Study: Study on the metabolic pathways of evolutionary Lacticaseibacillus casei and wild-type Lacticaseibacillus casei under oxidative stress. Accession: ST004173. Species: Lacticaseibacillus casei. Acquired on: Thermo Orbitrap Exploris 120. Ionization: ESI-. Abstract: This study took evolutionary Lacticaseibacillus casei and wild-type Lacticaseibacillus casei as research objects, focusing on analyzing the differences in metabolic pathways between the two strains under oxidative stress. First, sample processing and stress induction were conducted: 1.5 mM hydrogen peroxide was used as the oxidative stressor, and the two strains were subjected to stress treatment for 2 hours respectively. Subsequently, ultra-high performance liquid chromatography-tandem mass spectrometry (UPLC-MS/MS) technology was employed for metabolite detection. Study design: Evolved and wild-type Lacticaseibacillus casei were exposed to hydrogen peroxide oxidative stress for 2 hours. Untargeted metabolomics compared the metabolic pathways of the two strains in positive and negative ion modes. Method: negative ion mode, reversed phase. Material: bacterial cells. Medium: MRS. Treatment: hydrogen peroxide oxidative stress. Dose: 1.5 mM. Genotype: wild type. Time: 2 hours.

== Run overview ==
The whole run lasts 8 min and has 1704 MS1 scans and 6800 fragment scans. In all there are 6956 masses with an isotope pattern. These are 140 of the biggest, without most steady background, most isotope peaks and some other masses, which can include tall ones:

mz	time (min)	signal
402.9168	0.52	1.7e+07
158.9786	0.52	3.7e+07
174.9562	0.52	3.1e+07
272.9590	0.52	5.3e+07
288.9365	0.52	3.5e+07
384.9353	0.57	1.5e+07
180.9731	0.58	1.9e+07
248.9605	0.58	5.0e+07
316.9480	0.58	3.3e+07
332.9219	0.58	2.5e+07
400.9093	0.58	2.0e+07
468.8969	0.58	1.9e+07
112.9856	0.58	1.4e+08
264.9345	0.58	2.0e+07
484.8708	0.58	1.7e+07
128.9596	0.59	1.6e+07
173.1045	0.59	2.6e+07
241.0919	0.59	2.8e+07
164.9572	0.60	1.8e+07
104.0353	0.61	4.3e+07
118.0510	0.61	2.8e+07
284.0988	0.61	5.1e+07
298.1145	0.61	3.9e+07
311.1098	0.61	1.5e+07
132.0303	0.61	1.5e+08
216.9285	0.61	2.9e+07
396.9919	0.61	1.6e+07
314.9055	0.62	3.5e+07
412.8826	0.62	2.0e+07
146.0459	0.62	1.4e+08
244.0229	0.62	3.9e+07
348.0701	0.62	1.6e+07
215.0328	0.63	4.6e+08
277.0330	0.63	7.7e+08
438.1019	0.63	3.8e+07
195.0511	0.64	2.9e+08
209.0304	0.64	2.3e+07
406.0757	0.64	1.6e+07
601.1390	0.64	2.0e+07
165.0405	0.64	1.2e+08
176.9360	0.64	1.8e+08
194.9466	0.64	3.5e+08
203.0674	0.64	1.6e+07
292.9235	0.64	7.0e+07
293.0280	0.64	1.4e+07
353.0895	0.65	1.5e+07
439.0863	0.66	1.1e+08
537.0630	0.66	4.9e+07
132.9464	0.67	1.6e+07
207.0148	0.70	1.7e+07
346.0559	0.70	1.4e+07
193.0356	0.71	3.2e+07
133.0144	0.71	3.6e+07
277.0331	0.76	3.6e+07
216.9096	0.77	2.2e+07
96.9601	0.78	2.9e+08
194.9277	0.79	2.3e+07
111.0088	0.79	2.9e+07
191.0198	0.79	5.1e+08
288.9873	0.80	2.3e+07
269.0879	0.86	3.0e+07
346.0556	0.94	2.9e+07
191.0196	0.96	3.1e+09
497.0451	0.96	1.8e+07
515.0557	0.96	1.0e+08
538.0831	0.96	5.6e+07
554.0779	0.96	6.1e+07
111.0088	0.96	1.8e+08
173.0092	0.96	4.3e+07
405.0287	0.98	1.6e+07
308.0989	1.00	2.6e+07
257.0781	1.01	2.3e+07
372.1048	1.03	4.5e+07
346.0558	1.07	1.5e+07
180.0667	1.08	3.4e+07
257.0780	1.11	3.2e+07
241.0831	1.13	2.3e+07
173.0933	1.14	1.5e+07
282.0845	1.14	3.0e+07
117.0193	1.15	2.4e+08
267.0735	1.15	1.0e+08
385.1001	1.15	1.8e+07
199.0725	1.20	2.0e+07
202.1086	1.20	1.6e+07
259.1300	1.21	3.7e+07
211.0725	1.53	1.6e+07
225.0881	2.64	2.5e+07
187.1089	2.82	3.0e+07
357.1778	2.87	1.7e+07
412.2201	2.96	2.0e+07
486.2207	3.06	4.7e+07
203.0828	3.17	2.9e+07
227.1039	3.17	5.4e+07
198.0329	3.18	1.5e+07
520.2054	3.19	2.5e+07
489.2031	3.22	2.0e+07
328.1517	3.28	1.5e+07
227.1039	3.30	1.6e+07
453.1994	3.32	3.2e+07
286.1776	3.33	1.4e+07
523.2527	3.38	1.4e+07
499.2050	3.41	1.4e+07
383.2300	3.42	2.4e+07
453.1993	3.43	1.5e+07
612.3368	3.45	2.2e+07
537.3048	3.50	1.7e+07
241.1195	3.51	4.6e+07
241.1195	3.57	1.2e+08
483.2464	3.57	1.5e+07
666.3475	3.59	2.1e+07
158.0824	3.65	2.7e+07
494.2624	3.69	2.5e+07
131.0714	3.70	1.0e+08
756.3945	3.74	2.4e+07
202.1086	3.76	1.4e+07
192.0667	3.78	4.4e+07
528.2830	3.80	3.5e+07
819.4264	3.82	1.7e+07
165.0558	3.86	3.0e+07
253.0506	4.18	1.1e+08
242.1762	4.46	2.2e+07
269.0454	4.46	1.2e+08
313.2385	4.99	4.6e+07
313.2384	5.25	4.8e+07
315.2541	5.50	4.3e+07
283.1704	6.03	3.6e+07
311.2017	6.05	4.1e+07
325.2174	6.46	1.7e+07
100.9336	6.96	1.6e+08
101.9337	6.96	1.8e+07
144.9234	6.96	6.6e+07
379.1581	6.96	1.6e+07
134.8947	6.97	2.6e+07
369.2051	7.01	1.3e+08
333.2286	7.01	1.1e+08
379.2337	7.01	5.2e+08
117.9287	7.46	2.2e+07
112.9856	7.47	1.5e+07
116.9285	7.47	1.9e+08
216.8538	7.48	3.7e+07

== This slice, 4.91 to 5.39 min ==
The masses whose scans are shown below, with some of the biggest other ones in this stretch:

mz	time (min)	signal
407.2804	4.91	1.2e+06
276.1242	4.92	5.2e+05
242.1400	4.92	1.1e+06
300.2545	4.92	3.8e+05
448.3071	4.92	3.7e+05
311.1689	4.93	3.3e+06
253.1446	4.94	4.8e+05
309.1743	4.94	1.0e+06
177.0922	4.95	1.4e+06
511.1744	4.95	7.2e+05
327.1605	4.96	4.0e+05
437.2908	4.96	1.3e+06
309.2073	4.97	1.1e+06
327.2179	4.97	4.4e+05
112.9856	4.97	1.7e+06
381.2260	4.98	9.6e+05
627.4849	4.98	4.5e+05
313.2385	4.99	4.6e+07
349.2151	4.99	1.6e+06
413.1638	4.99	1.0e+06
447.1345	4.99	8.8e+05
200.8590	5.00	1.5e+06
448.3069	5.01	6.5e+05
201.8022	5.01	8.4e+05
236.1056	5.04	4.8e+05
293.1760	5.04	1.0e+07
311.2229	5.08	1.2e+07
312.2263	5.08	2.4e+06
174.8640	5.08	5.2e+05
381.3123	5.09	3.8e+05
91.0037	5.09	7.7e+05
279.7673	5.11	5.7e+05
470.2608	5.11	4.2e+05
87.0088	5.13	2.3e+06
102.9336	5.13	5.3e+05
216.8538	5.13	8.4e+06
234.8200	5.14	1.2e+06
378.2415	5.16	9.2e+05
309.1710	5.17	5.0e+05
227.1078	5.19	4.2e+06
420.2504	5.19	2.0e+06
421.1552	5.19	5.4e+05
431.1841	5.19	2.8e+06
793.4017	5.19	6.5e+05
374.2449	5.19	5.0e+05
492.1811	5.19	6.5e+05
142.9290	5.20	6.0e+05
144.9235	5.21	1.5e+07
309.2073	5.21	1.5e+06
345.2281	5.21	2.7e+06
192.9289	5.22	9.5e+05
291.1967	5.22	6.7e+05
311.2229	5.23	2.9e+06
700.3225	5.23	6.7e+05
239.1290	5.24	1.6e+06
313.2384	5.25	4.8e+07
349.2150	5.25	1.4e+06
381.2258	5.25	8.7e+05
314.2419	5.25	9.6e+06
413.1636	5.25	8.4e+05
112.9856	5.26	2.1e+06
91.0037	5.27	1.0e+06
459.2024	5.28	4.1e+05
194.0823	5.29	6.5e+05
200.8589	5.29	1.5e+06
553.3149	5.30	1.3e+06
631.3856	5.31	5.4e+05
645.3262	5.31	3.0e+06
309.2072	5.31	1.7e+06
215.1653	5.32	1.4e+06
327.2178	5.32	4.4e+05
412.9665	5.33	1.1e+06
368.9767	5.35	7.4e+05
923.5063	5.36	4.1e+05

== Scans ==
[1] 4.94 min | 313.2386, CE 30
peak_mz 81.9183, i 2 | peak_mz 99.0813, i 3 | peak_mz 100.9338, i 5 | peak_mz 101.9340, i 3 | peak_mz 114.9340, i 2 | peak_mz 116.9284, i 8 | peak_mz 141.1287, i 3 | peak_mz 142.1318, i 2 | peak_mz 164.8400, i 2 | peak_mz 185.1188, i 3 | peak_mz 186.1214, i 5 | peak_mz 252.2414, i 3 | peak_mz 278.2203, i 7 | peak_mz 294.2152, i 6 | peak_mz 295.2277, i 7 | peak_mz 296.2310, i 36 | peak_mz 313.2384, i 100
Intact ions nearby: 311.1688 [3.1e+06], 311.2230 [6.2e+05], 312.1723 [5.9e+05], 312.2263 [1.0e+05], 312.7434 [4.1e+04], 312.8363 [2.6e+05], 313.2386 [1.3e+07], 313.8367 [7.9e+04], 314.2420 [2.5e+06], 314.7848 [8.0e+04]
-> C18H33O4-; most likely C18H34O4 as [M-H]-. No structure assigned.

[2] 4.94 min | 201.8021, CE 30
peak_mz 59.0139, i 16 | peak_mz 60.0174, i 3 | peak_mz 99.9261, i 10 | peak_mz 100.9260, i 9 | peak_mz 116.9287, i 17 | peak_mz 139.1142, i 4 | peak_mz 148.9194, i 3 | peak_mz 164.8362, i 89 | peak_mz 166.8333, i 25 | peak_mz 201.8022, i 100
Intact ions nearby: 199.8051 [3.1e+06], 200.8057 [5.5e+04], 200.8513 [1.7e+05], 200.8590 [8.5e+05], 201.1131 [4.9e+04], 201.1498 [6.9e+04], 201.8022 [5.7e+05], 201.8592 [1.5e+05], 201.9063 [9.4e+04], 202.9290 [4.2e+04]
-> Reads as inorganic or metal-containing ion.

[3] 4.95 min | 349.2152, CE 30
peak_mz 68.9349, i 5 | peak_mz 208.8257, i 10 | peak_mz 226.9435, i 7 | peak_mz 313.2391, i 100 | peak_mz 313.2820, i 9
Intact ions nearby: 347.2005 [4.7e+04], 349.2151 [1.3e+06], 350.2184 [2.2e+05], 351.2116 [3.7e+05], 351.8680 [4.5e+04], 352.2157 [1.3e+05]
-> Comes out with scan 1, and together they fit one molecule, C18H34O4, as [M-H]- there and [M+Cl]- here. So this ion is probably C18H34ClO4-.
Peak formulas, by exact mass:
313.2391 = C18H33O4- loss of HCl

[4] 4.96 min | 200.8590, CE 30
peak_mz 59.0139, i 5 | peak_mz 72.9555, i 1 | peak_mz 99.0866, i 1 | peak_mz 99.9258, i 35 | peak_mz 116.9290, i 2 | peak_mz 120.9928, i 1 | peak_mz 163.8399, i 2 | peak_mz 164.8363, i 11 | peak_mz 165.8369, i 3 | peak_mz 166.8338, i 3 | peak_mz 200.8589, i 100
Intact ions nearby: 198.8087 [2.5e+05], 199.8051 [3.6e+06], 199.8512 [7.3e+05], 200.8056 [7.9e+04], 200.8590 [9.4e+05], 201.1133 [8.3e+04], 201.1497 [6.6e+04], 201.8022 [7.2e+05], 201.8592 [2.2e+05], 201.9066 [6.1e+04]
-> Reads as inorganic or metal-containing ion.

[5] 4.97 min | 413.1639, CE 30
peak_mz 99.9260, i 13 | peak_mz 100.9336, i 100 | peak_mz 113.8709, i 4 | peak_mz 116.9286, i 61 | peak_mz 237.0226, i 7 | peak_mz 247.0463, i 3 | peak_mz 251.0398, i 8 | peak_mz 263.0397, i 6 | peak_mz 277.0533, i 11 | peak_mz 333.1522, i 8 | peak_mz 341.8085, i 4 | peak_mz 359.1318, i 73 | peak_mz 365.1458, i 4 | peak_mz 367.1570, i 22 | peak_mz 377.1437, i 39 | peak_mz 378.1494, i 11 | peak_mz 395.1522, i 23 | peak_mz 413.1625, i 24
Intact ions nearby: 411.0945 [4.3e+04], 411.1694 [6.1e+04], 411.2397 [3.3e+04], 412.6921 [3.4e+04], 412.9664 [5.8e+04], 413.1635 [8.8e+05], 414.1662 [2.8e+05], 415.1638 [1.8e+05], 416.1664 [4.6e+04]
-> Precursor loses H2O to 395.1522, 2 H2O to 377.1437, 3 H2O to 359.1318. Formula: undetermined. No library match.

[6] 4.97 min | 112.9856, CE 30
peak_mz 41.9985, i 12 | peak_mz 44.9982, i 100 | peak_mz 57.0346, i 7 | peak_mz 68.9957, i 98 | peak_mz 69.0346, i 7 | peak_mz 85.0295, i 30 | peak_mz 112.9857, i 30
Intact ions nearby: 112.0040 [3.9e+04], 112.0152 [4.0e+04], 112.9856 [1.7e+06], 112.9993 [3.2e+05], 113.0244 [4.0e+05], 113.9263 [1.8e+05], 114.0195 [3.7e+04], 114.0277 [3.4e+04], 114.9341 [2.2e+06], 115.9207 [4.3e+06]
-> Composition C2F3O2-; not identified further.

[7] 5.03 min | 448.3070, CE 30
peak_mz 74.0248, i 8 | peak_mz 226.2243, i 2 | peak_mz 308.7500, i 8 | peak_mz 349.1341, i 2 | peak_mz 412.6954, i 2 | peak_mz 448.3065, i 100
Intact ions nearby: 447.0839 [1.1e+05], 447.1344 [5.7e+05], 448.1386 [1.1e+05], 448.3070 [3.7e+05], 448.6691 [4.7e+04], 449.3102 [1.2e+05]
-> Tentatively glycodeoxycholic acid, CC(CCC(=O)NCC(=O)O)C1CCC2C3CCC4CC(O)CCC4(C)C3CC(O)C12C or a related isomer (C26H43NO5, [M-H]-).

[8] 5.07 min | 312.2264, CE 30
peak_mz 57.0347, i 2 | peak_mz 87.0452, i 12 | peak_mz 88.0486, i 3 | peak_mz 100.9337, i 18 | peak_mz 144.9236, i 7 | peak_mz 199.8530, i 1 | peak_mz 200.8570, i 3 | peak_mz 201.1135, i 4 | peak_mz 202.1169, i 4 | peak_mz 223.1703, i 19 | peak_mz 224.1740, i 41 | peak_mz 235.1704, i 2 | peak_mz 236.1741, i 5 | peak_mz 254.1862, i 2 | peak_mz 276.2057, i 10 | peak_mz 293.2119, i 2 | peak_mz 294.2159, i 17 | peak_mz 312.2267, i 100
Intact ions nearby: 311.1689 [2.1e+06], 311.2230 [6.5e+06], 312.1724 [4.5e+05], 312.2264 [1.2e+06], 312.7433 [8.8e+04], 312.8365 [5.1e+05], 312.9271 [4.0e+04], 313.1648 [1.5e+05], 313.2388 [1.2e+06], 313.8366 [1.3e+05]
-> Composition C18H31O4-; not identified further. What was isolated is the M+1 isotope of that ion.

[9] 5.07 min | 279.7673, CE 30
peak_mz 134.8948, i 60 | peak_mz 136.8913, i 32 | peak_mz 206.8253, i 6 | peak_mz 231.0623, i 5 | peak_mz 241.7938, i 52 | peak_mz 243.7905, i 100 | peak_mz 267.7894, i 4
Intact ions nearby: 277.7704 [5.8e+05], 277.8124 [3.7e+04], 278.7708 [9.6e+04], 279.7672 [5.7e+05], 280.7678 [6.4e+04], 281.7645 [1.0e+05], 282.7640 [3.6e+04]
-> Reads as inorganic or metal-containing ion.

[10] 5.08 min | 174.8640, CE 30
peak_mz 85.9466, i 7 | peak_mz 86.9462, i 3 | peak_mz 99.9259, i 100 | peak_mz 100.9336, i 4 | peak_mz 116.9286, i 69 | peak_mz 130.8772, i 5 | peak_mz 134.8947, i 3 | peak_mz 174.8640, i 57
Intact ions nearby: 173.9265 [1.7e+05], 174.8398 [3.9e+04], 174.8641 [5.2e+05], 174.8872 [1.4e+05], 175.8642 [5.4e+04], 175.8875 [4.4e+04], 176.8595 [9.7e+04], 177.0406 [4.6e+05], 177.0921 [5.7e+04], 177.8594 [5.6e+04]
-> Reads as inorganic or metal-containing ion.

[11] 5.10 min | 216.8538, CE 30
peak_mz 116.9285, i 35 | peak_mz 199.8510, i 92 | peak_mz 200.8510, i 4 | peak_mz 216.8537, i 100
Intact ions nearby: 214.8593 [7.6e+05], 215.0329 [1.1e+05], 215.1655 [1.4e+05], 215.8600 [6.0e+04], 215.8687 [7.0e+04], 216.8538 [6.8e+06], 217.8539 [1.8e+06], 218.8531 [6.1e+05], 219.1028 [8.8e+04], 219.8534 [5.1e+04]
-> Reads as inorganic or metal-containing ion.

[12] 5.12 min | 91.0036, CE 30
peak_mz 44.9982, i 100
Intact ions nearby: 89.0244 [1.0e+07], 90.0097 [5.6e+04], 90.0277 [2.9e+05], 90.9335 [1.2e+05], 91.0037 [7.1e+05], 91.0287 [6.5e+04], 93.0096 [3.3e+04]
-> Composition C2H3O4-; not identified further. This scan alone may not settle the call.
Peak formulas, by exact mass:
44.9982 = CHO2- loss of CH2O2

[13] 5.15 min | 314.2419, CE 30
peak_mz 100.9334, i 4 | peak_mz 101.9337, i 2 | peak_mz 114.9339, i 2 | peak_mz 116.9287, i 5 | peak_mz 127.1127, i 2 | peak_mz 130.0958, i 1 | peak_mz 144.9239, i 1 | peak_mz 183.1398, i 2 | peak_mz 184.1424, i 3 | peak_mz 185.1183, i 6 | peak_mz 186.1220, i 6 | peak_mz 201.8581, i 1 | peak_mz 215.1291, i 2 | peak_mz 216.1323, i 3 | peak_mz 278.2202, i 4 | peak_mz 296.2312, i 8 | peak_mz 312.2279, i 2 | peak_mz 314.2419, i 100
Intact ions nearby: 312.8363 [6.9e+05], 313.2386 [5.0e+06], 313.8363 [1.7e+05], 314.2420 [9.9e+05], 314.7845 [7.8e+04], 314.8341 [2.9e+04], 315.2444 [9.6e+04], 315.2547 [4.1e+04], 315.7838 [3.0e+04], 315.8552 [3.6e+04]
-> Composition C18H33O4-; not identified further. What was isolated is the M+1 isotope of that ion.

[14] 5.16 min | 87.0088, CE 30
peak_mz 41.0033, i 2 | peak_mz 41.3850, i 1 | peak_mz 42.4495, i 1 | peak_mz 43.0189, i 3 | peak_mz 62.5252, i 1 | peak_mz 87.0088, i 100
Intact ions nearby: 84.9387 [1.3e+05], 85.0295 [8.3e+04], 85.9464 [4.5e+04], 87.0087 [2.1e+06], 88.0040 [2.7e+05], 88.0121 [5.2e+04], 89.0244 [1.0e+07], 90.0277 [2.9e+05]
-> Composition C3H3O3-; not identified further.
Peak formulas, by exact mass:
41.0033 = C2HO- loss of CH2O2
43.0189 = C2H3O- loss of CO2
87.0088 = C3H3O3- (precursor)

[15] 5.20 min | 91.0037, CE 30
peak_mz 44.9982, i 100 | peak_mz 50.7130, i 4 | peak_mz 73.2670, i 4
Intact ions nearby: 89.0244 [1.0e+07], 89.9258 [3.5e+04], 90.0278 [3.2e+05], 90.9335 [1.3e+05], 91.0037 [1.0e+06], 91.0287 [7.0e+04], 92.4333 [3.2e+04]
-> Composition C2H3O4-; not identified further. This scan alone may not settle the call.
Peak formulas, by exact mass:
44.9982 = CHO2- loss of CH2O2

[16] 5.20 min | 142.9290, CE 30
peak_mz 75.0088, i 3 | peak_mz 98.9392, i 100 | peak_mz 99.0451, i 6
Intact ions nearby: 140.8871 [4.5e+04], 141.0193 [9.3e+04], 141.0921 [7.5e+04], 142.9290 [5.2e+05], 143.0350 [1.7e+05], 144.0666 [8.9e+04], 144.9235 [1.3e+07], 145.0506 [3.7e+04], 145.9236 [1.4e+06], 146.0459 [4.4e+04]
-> Reads as inorganic or metal-containing ion.

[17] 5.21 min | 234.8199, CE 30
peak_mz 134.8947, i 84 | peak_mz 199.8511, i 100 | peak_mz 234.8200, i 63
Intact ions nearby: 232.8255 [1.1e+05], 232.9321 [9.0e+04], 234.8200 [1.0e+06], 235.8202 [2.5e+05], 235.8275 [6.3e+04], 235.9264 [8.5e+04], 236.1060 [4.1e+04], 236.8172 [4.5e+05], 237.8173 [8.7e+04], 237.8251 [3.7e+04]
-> Reads as inorganic or metal-containing ion.

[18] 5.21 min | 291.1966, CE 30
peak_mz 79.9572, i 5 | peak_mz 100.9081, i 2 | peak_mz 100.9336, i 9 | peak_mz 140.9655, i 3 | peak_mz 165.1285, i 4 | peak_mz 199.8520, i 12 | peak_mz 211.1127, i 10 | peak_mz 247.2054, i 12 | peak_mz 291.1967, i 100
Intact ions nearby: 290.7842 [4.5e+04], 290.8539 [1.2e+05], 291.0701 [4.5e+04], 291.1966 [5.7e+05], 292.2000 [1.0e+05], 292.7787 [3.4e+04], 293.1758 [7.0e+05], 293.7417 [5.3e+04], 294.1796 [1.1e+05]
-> C18H27O3-; most likely C18H28O3 as [M-H]-. No structure assigned.

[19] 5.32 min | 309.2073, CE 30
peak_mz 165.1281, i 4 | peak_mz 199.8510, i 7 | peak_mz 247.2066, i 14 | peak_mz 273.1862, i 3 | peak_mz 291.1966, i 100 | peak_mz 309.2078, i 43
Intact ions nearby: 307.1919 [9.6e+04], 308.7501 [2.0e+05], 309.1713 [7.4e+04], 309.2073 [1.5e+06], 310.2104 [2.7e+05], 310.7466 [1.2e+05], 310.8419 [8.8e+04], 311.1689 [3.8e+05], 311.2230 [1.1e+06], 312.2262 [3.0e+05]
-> A weak lead: FA 18:3;O2, C18H30O4, [M-H]-.
Peak formulas, by exact mass:
165.1281 = C11H17O- loss of C7H12O3
247.2066 = C17H27O- loss of CH2O3
291.1966 = C18H27O3- loss of H2O
309.2078 = C18H29O4- (precursor)

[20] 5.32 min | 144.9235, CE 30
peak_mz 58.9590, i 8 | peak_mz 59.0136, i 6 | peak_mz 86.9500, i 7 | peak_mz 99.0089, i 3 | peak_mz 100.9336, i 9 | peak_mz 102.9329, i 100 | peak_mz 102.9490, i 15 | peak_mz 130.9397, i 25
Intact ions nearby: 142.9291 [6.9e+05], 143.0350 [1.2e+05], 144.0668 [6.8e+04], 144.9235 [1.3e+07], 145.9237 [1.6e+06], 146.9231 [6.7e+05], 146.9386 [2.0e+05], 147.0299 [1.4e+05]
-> Reads as inorganic or metal-containing ion.

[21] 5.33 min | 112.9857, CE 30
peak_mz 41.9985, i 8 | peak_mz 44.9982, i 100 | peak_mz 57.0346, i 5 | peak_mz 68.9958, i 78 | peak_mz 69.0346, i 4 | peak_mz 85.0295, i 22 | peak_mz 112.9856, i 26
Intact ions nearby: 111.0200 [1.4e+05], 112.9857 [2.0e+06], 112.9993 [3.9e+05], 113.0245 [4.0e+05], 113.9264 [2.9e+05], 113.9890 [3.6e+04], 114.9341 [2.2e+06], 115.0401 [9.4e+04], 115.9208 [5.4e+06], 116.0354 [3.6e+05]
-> Composition C2F3O2-; not identified further.

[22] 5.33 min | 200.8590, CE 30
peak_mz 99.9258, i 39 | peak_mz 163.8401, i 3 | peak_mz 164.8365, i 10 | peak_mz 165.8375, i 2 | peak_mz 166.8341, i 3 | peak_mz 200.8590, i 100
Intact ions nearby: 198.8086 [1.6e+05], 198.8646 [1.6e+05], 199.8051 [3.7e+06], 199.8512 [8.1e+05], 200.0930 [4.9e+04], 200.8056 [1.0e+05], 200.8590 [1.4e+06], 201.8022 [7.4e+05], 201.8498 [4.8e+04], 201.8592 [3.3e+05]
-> Reads as inorganic or metal-containing ion.

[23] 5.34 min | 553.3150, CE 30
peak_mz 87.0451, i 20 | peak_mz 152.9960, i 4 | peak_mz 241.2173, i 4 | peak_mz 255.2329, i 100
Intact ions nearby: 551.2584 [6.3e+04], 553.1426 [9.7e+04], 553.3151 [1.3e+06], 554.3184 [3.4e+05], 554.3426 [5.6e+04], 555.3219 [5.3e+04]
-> Tentative composition C26H50O10P-.
Peak formulas, by exact mass:
87.0451 = C4H7O2-
255.2329 = C16H31O2-

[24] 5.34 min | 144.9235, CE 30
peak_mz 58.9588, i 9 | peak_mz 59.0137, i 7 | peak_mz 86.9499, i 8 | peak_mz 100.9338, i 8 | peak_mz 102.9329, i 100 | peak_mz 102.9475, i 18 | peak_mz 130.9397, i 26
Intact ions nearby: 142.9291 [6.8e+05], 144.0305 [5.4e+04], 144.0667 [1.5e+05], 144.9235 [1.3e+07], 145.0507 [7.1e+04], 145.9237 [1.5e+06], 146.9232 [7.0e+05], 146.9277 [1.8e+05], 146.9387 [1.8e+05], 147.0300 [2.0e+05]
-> Reads as inorganic or metal-containing ion.

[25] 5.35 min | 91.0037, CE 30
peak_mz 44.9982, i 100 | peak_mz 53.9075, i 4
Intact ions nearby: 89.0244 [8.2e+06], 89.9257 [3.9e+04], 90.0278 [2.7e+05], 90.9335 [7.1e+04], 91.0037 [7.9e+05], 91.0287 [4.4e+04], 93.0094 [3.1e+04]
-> Composition C2H3O4-; not identified further. This scan alone may not settle the call.
Peak formulas, by exact mass:
44.9982 = CHO2- loss of CH2O2

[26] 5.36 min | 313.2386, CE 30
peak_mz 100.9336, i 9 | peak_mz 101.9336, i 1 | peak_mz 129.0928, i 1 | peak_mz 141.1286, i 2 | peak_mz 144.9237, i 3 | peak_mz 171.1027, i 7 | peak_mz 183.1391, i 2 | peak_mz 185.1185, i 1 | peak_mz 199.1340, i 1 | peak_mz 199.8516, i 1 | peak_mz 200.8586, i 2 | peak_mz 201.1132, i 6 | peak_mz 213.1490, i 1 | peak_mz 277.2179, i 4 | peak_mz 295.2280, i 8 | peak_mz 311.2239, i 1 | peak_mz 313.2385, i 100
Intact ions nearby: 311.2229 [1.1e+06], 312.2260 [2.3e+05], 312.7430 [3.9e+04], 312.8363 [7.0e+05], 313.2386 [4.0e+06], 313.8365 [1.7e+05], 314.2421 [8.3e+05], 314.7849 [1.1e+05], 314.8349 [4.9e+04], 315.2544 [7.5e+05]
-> C18H33O4-; most likely C18H34O4 as [M-H]-. No structure assigned.
Peak formulas, by exact mass:
129.0928 = C7H13O2- loss of C11H20O2
141.1286 = C9H17O- loss of C9H16O3
171.1027 = C9H15O3- loss of C9H18O
183.1391 = C11H19O2- loss of C7H14O2
185.1185 = C10H17O3- loss of C8H16O
199.1340 = C11H19O3- loss of C7H14O
201.1132 = C10H17O4- loss of C8H16
213.1490 = C12H21O3- loss of C6H12O
277.2179 = C18H29O2- loss of 2 H2O
295.2280 = C18H31O3- loss of H2O
313.2385 = C18H33O4- (precursor)
Ranked candidates for C18H34O4 [M-H]-:
9-hydroxy-9-(5-pentyloxolan-2-yl)nonanoic acid, CCCCCC1CCC(C(O)CCCCCCCC(=O)O)O1, p=16%
9-hydroxy-11-(3-pentyloxiran-2-yl)undecanoic acid, CCCCCC1OC1CCC(O)CCCCCCCC(=O)O, p=8%
CCCCCC(O)C1CCC(CCCCCCCC(=O)O)O1 (in silico), p=4%
something else, p=72%

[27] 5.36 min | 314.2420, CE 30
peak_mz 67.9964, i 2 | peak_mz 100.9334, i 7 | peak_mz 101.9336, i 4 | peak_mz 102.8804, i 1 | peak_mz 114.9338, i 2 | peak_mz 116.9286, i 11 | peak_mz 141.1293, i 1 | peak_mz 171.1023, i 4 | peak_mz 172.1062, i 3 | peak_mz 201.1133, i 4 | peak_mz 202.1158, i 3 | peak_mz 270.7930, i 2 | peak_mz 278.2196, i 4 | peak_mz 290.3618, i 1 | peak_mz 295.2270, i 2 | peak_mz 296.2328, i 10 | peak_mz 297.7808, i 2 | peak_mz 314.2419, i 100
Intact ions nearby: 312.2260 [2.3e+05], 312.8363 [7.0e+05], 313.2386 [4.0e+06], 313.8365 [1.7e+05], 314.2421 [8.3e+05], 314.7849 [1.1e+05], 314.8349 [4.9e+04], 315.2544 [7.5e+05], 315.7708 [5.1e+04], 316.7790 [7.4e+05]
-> Composition C18H33O4-; not identified further. What was isolated is the M+1 isotope of that ion.

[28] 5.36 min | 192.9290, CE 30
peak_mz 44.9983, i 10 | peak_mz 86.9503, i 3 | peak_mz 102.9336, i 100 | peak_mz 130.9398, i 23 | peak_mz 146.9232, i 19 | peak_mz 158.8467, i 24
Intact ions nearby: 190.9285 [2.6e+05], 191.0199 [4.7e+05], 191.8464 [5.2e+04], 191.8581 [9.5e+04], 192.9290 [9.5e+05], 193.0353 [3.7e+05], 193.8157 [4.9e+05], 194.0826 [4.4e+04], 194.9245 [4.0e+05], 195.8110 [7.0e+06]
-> Reads as inorganic or metal-containing ion.

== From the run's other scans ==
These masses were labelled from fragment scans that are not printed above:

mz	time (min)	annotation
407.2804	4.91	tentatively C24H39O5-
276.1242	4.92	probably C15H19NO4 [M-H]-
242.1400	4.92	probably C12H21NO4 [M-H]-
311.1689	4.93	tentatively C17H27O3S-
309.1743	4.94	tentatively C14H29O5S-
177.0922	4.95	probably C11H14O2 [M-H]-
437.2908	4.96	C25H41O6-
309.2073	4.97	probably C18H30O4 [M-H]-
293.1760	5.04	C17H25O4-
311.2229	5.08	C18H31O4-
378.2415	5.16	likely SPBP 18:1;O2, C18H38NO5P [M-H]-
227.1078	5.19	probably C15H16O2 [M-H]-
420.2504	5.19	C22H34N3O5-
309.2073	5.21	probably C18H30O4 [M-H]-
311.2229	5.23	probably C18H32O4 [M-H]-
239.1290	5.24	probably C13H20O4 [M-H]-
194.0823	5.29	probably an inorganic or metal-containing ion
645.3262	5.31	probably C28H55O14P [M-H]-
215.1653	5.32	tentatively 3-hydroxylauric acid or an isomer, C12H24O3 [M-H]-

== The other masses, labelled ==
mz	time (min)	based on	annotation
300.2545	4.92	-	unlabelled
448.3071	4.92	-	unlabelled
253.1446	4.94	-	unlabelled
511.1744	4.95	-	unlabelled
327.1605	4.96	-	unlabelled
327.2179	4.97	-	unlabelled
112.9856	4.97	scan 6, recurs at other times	probably C2F3O2- (perhaps background, or a peak's tail)
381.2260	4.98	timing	probably [M-H+HCOONa]- of the molecule that gives 313.2385 (C18H34O4)
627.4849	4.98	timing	probably [2M-H]- of the molecule that gives 313.2385 (C18H34O4)
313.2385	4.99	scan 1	probably C18H34O4 [M-H]-
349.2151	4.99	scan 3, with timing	probably [M+Cl]- of the molecule that gives 313.2385 (C18H34O4)
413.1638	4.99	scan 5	unlabelled
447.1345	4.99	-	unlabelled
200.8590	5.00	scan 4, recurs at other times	probably an inorganic or metal-containing ion (perhaps background, or a peak's tail)
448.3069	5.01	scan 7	tentatively glycodeoxycholic acid or an isomer, C26H43NO5 [M-H]-
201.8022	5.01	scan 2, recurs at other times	probably an inorganic or metal-containing ion (perhaps background, or a peak's tail)
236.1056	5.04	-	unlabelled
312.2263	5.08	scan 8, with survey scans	probably an isotope peak of 311.2229
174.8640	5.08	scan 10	probably an inorganic or metal-containing ion
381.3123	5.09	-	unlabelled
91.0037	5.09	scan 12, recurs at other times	probably C2H3O4- (perhaps background, or a peak's tail)
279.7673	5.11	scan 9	probably an inorganic or metal-containing ion
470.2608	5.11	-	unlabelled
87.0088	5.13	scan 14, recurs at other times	C3H3O3- (perhaps background, or a peak's tail)
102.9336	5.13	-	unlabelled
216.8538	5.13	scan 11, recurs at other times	probably an inorganic or metal-containing ion (perhaps background, or a peak's tail)
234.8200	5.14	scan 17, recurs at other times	probably an inorganic or metal-containing ion (perhaps background, or a peak's tail)
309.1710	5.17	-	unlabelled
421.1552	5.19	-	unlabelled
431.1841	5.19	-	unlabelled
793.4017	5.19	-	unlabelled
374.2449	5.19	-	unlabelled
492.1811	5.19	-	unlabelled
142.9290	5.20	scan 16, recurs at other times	probably an inorganic or metal-containing ion (perhaps background, or a peak's tail)
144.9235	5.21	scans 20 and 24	probably an inorganic or metal-containing ion
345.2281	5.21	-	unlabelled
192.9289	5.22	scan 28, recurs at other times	probably an inorganic or metal-containing ion (perhaps background, or a peak's tail)
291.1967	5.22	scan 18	probably C18H28O3 [M-H]-
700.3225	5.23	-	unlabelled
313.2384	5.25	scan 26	probably C18H34O4 [M-H]-
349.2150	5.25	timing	probably [M+Cl]- of the molecule that gives 313.2384 (C18H34O4)
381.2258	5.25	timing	probably [M-H+HCOONa]- of the molecule that gives 313.2384 (C18H34O4)
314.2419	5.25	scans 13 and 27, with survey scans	probably an isotope peak of 313.2384
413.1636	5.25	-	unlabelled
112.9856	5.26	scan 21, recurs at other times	probably C2F3O2- (perhaps background, or a peak's tail)
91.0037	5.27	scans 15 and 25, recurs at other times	probably C2H3O4- (perhaps background, or a peak's tail)
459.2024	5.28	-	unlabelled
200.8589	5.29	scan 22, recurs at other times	probably an inorganic or metal-containing ion (perhaps background, or a peak's tail)
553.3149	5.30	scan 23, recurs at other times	tentatively C26H50O10P- (perhaps background, or a peak's tail)
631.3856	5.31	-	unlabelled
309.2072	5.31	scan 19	tentatively FA 18:3;O2, C18H30O4 [M-H]-
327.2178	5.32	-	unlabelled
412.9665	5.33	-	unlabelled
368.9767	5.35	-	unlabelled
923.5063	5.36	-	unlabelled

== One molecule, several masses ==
- At 4.99 min, 4 masses probably come from one molecule, C18H34O4: 313.2385 [M-H]-, 349.2151 [M+Cl]-, 381.2260 [M-H+HCOONa]- and 627.4849 [2M-H]-.
- At 5.25 min, 3 masses probably come from one molecule, C18H34O4: 313.2384 [M-H]-, 349.2150 [M+Cl]- and 381.2258 [M-H+HCOONa]-.